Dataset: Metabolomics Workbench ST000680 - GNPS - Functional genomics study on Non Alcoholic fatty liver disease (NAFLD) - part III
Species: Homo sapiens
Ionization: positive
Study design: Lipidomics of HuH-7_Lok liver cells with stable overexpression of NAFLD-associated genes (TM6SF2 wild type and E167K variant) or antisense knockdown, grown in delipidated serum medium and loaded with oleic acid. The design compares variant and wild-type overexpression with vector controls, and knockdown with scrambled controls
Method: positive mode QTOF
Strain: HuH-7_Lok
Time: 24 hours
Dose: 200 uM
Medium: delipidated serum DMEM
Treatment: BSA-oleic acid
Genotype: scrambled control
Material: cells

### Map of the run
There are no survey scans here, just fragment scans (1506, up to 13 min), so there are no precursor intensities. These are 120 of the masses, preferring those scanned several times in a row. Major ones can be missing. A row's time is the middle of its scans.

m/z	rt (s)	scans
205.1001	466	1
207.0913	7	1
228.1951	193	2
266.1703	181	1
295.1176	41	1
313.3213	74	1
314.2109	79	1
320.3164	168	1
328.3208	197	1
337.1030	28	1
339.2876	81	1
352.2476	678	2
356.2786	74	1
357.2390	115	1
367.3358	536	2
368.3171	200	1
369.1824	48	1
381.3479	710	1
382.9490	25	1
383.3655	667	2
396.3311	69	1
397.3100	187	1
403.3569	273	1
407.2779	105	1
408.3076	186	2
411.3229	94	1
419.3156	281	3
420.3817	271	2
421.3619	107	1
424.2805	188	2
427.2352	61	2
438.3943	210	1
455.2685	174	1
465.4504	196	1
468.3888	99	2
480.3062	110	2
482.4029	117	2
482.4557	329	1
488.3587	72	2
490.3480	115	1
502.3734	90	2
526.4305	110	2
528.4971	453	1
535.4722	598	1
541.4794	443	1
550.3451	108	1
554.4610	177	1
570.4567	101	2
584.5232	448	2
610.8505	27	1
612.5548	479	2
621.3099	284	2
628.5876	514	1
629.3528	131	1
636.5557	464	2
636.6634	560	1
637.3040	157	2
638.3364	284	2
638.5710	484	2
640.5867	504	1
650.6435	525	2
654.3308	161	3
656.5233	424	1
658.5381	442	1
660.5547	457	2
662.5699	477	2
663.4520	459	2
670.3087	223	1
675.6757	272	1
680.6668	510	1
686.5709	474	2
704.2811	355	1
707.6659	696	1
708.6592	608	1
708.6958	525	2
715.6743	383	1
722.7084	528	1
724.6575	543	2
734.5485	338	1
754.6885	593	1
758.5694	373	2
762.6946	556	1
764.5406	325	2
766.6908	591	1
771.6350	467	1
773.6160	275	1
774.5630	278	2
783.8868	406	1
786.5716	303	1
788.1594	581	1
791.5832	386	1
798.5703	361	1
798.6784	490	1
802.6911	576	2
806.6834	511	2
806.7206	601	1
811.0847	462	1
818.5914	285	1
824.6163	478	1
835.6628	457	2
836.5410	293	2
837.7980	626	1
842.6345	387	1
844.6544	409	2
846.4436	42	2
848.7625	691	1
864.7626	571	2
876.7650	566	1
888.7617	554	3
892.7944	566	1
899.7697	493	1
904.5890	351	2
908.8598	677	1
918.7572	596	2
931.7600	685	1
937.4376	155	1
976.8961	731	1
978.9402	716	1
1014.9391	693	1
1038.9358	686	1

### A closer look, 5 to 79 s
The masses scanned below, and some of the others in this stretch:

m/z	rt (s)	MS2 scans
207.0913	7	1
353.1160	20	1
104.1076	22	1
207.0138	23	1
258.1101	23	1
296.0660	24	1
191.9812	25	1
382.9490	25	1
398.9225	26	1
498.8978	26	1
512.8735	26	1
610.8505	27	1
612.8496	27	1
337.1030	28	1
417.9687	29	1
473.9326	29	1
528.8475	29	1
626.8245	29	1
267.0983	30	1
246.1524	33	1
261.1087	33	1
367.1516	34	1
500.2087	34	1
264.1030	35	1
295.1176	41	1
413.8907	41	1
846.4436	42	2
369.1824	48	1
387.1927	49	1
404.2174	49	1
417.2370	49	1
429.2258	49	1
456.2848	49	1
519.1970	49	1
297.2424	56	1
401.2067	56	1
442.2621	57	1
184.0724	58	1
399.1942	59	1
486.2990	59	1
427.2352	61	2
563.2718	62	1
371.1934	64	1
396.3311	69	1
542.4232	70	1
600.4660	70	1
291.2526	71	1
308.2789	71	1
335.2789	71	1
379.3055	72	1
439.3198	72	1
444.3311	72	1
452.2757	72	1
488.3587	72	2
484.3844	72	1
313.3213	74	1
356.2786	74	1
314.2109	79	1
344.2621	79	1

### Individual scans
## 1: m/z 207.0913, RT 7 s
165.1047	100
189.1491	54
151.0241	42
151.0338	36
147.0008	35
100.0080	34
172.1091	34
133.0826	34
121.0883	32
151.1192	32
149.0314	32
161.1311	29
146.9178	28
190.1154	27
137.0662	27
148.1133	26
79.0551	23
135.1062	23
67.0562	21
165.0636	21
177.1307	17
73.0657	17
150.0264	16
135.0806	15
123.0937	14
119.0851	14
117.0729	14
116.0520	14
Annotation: Fragments with one fitting formula: 119.0851 C9H11+, 79.0551 C6H7+, 73.0657 C4H9O+. Formula: undetermined. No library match.

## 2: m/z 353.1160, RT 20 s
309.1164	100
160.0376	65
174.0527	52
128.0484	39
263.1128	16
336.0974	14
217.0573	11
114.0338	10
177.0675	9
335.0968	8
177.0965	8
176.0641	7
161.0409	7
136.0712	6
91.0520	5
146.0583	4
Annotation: The ion is C16H21N2O5S+. This scan alone may not settle the call.

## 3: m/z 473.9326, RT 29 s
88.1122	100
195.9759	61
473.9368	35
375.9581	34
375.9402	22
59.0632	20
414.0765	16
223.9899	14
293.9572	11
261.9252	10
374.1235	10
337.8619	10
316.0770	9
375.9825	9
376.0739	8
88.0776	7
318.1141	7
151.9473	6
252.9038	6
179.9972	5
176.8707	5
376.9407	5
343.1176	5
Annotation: Neutral losses: H3PO4 to 375.9581. Fragments with one fitting formula: 88.1122 C5H14N+. Formula: undetermined. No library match.

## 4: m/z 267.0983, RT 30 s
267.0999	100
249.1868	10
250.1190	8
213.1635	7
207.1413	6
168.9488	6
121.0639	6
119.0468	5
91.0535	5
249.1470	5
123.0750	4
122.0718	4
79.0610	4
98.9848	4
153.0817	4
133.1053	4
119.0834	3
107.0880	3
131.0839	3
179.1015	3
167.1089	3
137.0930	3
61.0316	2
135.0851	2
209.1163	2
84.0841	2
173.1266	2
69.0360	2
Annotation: Fragments with one fitting formula: 91.0535 C7H7+. Often a marker: 91.0535 (benzyl or tropylium); isomers are possible. Formula: undetermined. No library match.

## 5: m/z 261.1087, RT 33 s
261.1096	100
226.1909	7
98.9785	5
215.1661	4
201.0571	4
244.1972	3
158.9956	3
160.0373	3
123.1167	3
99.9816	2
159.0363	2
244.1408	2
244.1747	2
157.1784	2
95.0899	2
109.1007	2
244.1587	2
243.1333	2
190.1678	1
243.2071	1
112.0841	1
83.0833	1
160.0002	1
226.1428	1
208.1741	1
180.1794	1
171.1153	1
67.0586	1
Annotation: The ion is C13H18NaO4+. This ion alone may not settle the call.

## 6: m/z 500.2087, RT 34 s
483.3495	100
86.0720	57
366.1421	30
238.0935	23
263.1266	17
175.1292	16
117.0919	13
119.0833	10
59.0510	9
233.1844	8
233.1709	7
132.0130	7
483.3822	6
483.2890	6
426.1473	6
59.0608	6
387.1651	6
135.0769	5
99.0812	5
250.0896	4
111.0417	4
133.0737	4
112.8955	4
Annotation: Fragments with one fitting formula: 117.0919 C6H13O2+, 59.0608 C2H7N2+. Formula: undetermined. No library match.

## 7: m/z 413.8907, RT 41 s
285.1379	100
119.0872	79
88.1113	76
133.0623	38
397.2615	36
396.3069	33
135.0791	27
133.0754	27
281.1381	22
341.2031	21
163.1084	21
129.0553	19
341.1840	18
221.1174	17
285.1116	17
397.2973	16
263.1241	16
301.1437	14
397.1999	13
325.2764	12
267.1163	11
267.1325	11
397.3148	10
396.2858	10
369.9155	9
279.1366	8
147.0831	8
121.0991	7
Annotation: Fragments with one fitting formula: 133.0754 C8H9N2+, 129.0553 C6H9O3+, 88.1113 C5H14N+. Formula: undetermined. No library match.

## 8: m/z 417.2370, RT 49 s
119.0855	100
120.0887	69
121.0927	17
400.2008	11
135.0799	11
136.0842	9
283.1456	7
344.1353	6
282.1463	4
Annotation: Fragments with one fitting formula: 119.0855 C9H11+. Tentative formulas, best first: C23H33N2O5+, score 0.22. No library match.

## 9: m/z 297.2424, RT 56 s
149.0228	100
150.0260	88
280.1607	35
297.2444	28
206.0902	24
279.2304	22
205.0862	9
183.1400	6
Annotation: Ion formula probably C18H33O3+. The call may need more than this one scan.

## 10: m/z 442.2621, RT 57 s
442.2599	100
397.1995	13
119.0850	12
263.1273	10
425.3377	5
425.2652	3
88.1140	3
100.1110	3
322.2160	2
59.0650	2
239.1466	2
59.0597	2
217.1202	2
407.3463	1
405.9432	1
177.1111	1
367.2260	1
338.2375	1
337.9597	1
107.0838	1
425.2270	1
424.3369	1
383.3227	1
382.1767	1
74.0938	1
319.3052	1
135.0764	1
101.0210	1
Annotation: Fragments with one fitting formula: 119.0850 C9H11+, 100.1110 C6H14N+, 59.0597 C2H7N2+. Formula: undetermined. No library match.

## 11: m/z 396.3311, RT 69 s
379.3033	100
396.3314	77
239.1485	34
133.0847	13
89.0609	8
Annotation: Tentatively 2-[2-[2-[2-(2-decoxyethoxy)ethoxy]ethoxy]ethoxy]ethanol, CCCCCCCCCCOCCOCCOCCOCCOCCO or a related isomer (C20H42O6, [M+NH4]+). Likely class: Organooxygen compounds.
Assigned peaks:
396.3314: precursor
379.3033: C20H43O6+ (NH3 lost)
239.1485: C10H23O6+ (C10H23N lost)
133.0847: C6H13O3+
Structure candidates for C20H42O6 [M+NH4]+, most likely first:
0.35 2-[2-[2-[2-(2-decoxyethoxy)ethoxy]ethoxy]ethoxy]ethanol, CCCCCCCCCCOCCOCCOCCOCCOCCO
0.11 CC(C)CCCCCCCOCCOCCOCCOCCOCCO
0.05 CCCCCCC(C)CCOCCOCCOCCOCCOCCO
0.05 CCCCC(C)CCCCOCCOCCOCCOCCOCCO
0.05 CCCCCCCC(C)COCCOCCOCCOCCOCCO
0.39 something else

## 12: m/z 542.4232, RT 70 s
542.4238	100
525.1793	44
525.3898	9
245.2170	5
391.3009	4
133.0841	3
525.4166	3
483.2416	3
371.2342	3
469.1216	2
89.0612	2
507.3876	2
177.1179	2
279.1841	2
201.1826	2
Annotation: Ion formula probably C27H60NO9+. This scan alone may not settle the call.

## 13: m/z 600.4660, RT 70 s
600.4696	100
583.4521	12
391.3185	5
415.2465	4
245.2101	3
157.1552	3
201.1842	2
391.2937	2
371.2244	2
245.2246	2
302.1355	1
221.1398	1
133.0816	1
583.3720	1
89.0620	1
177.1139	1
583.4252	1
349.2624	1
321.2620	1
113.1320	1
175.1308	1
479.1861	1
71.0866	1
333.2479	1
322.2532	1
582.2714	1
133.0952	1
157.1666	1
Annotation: Ion formula probably C30H66NO10+.

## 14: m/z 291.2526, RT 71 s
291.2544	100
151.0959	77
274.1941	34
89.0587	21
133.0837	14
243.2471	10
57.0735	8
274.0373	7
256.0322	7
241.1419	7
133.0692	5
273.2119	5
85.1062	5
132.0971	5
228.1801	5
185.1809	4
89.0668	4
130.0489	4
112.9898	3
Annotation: Ion C16H35O4+, likely [M+H]+ of C16H34O4; structure open. This scan alone may not settle the call.
Assigned peaks:
291.2544: precursor
151.0959: C6H15O4+ (C10H20 lost)
Structure candidates for C16H34O4 [M+H]+, most likely first:
0.31 2-[2-(2-decoxyethoxy)ethoxy]ethanol, CCCCCCCCCCOCCOCCOCCO
0.05 2-[2-[2-(2-methylnonoxy)ethoxy]ethoxy]ethanol, CCCCCCCC(C)COCCOCCOCCO
0.05 2-[2-[2-(7-methylnonoxy)ethoxy]ethoxy]ethanol, CCC(C)CCCCCCOCCOCCOCCO
0.05 2-[2-[2-(3-methylnonoxy)ethoxy]ethoxy]ethanol, CCCCCCC(C)CCOCCOCCOCCO
0.03 2-[2-[2-(4-methylnonoxy)ethoxy]ethoxy]ethanol, CCCCCC(C)CCCOCCOCCOCCO
0.51 something else

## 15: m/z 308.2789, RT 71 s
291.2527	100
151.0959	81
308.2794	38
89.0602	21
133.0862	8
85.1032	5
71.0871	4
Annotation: Comes out with scan 14, and the two masses fit one molecule, C16H34O4, as [M+H]+ there and [M+NH4]+ here. That would make the ion C16H38NO4+.
Assigned peaks:
308.2794: precursor
291.2527: C16H35O4+ (NH3 lost)
151.0959: C6H15O4+ (C10H23N lost)
Structure candidates for C16H34O4 [M+NH4]+, most likely first:
0.20 2-[2-(2-decoxyethoxy)ethoxy]ethanol, CCCCCCCCCCOCCOCCOCCO
0.04 2-[2-[2-(3-methylnonoxy)ethoxy]ethoxy]ethanol, CCCCCCC(C)CCOCCOCCOCCO
0.04 2-[2-[2-(8-methylnonoxy)ethoxy]ethoxy]ethanol, CC(C)CCCCCCCOCCOCCOCCO
0.03 2-[2-[2-(2-methylnonoxy)ethoxy]ethoxy]ethanol, CCCCCCCC(C)COCCOCCOCCO
0.69 something else

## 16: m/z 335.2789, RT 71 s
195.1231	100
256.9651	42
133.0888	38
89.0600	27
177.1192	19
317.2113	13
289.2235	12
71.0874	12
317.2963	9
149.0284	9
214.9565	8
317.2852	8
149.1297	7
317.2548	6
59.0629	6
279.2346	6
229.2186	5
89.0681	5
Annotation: Ion formula probably C18H39O5+.

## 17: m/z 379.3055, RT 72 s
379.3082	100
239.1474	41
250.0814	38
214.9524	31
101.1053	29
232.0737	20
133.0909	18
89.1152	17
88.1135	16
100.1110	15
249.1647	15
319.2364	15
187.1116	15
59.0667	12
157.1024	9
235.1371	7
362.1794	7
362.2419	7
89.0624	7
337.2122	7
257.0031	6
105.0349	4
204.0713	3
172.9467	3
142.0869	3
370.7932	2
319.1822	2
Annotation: Elutes with scan 11, and the two masses fit one molecule, C20H42O6, as [M+NH4]+ there and [M+H]+ here. Going by this scan only: Fragments with one fitting formula: 142.0869 C7H12NO2+, 100.1110 C6H14N+. Formula: undetermined. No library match.

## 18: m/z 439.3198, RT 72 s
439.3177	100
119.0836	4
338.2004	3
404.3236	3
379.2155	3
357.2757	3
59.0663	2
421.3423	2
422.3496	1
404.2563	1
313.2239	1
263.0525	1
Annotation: Ion formula probably C27H44NaO3+. This ion alone may not settle the call.

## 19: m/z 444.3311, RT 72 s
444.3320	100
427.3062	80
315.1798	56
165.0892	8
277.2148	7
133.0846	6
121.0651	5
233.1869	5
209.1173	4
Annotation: [M+NH4]+ of C24H42O6, probably CC(C)(C)CC(C)(C)c1ccc(OCCOCCOCCOCCOCCO)cc1. Likely class: Benzene and substituted derivatives.
Assigned peaks:
444.3320: precursor
427.3062: C24H43O6+ (NH3 lost)
315.1798: C16H27O6+ (C8H19N lost)
209.1173: C12H17O3+
121.0651: C8H9O+
Structure candidates for C24H42O6 [M+NH4]+, most likely first:
0.74 CC(C)(C)CC(C)(C)c1ccc(OCCOCCOCCOCCOCCO)cc1
0.05 CCCCCC(C)(C)c1ccc(OCCOCCOCCOCCOCCO)cc1
0.21 something else

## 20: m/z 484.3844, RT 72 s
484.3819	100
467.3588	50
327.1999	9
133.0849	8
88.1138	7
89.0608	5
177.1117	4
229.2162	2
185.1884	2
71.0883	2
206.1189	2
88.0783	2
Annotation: Tentatively CCCCCCCCCCOCCOCCOCCOCCOCCOCCOCCO or a related isomer (C24H50O8, [M+NH4]+). Likely class: Organooxygen compounds.
Assigned peaks:
484.3819: precursor
467.3588: C24H51O8+ (NH3 lost)
327.1999: C14H31O8+ (C10H23N lost)
229.2162: C14H29O2+
185.1884: C12H25O+
177.1117: C8H17O4+
133.0849: C6H13O3+

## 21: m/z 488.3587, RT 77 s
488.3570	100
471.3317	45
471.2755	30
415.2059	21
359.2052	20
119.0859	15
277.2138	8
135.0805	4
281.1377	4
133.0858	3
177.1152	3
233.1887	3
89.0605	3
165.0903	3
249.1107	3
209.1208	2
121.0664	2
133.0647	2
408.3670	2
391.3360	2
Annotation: [M+NH4]+ of C26H46O7, probably CC(C)(C)CC(C)(C)c1ccc(OCCOCCOCCOCCOCCOCCO)cc1. Likely class: Benzene and substituted derivatives.
Assigned peaks:
488.3570: precursor
471.3317: C26H47O7+ (NH3 lost)
359.2052: C18H31O7+ (C8H19N lost)
249.1107: C14H17O4+
233.1887: C16H25O+
165.0903: C10H13O2+
135.0805: C9H11O+
133.0647: C9H9O+
119.0859: C9H11+
Structure candidates for C26H46O7 [M+NH4]+, most likely first:
0.76 CC(C)(C)CC(C)(C)c1ccc(OCCOCCOCCOCCOCCOCCO)cc1
0.24 something else

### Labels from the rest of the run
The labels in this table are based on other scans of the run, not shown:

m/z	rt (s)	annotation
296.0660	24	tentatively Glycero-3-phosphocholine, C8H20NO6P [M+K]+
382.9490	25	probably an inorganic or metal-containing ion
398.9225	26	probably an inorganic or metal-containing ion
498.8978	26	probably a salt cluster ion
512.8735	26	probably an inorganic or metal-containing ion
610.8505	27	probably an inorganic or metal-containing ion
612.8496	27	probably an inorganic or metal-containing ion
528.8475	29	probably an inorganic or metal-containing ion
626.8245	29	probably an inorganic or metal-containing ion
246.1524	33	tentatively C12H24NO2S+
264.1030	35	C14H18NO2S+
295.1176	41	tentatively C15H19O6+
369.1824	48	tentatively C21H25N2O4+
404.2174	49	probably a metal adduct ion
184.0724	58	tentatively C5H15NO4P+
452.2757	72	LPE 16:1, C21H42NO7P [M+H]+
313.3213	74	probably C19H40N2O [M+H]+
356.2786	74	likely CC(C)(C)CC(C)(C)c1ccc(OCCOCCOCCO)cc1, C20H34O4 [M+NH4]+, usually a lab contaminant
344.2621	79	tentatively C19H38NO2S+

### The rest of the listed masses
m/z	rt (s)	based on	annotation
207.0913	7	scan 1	unlabelled
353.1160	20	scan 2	probably C16H21N2O5S+
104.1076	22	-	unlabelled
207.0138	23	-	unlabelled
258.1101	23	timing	probably [M+H]+ of the molecule that gives 296.0660 (tentatively Glycero-3-phosphocholine)
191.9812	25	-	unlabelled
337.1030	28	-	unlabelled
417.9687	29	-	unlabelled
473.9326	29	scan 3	unlabelled
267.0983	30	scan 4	unlabelled
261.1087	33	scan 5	probably C13H18NaO4+
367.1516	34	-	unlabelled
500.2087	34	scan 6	unlabelled
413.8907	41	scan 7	unlabelled
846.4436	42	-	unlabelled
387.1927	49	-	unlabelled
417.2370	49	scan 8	unlabelled
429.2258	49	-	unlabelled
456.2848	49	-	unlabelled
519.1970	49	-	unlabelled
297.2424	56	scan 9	tentatively C18H33O3+
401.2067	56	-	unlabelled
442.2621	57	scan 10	unlabelled
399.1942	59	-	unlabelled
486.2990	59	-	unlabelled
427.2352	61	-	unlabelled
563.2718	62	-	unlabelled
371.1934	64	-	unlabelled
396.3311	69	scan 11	tentatively 2-[2-[2-[2-(2-decoxyethoxy)ethoxy]ethoxy]ethoxy]ethanol or an isomer, C20H42O6 [M+NH4]+, usually a lab contaminant
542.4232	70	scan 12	tentatively C27H60NO9+
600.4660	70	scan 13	tentatively C30H66NO10+
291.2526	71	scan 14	probably C16H34O4 [M+H]+
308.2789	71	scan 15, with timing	probably [M+NH4]+ of the molecule that gives 291.2526 (C16H34O4)
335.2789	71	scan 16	tentatively C18H39O5+
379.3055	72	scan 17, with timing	probably [M+H]+ of the molecule that gives 396.3311 (C20H42O6), usually a lab contaminant
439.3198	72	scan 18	tentatively C27H44NaO3+
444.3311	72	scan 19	likely CC(C)(C)CC(C)(C)c1ccc(OCCOCCOCCOCCOCCO)cc1, C24H42O6 [M+NH4]+, usually a lab contaminant
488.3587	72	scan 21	likely CC(C)(C)CC(C)(C)c1ccc(OCCOCCOCCOCCOCCOCCO)cc1, C26H46O7 [M+NH4]+, usually a lab contaminant
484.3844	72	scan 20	tentatively CCCCCCCCCCOCCOCCOCCOCCOCCOCCOCCO or an isomer, C24H50O8 [M+NH4]+, usually a lab contaminant
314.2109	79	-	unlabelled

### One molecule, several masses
- At 24 s, 2 masses probably come from one molecule, tentatively Glycero-3-phosphocholine (C8H20NO6P): 296.0660 [M+K]+ and 258.1101 [M+H]+.
- At 69 s, 2 masses probably come from one molecule, tentatively 2-[2-[2-[2-(2-decoxyethoxy)ethoxy]ethoxy]ethoxy]ethanol or an isomer (C20H42O6), usually a lab contaminant: 396.3311 [M+NH4]+ and 379.3055 [M+H]+.
- At 71 s, 2 masses probably come from one molecule, C16H34O4: 291.2526 [M+H]+ and 308.2789 [M+NH4]+.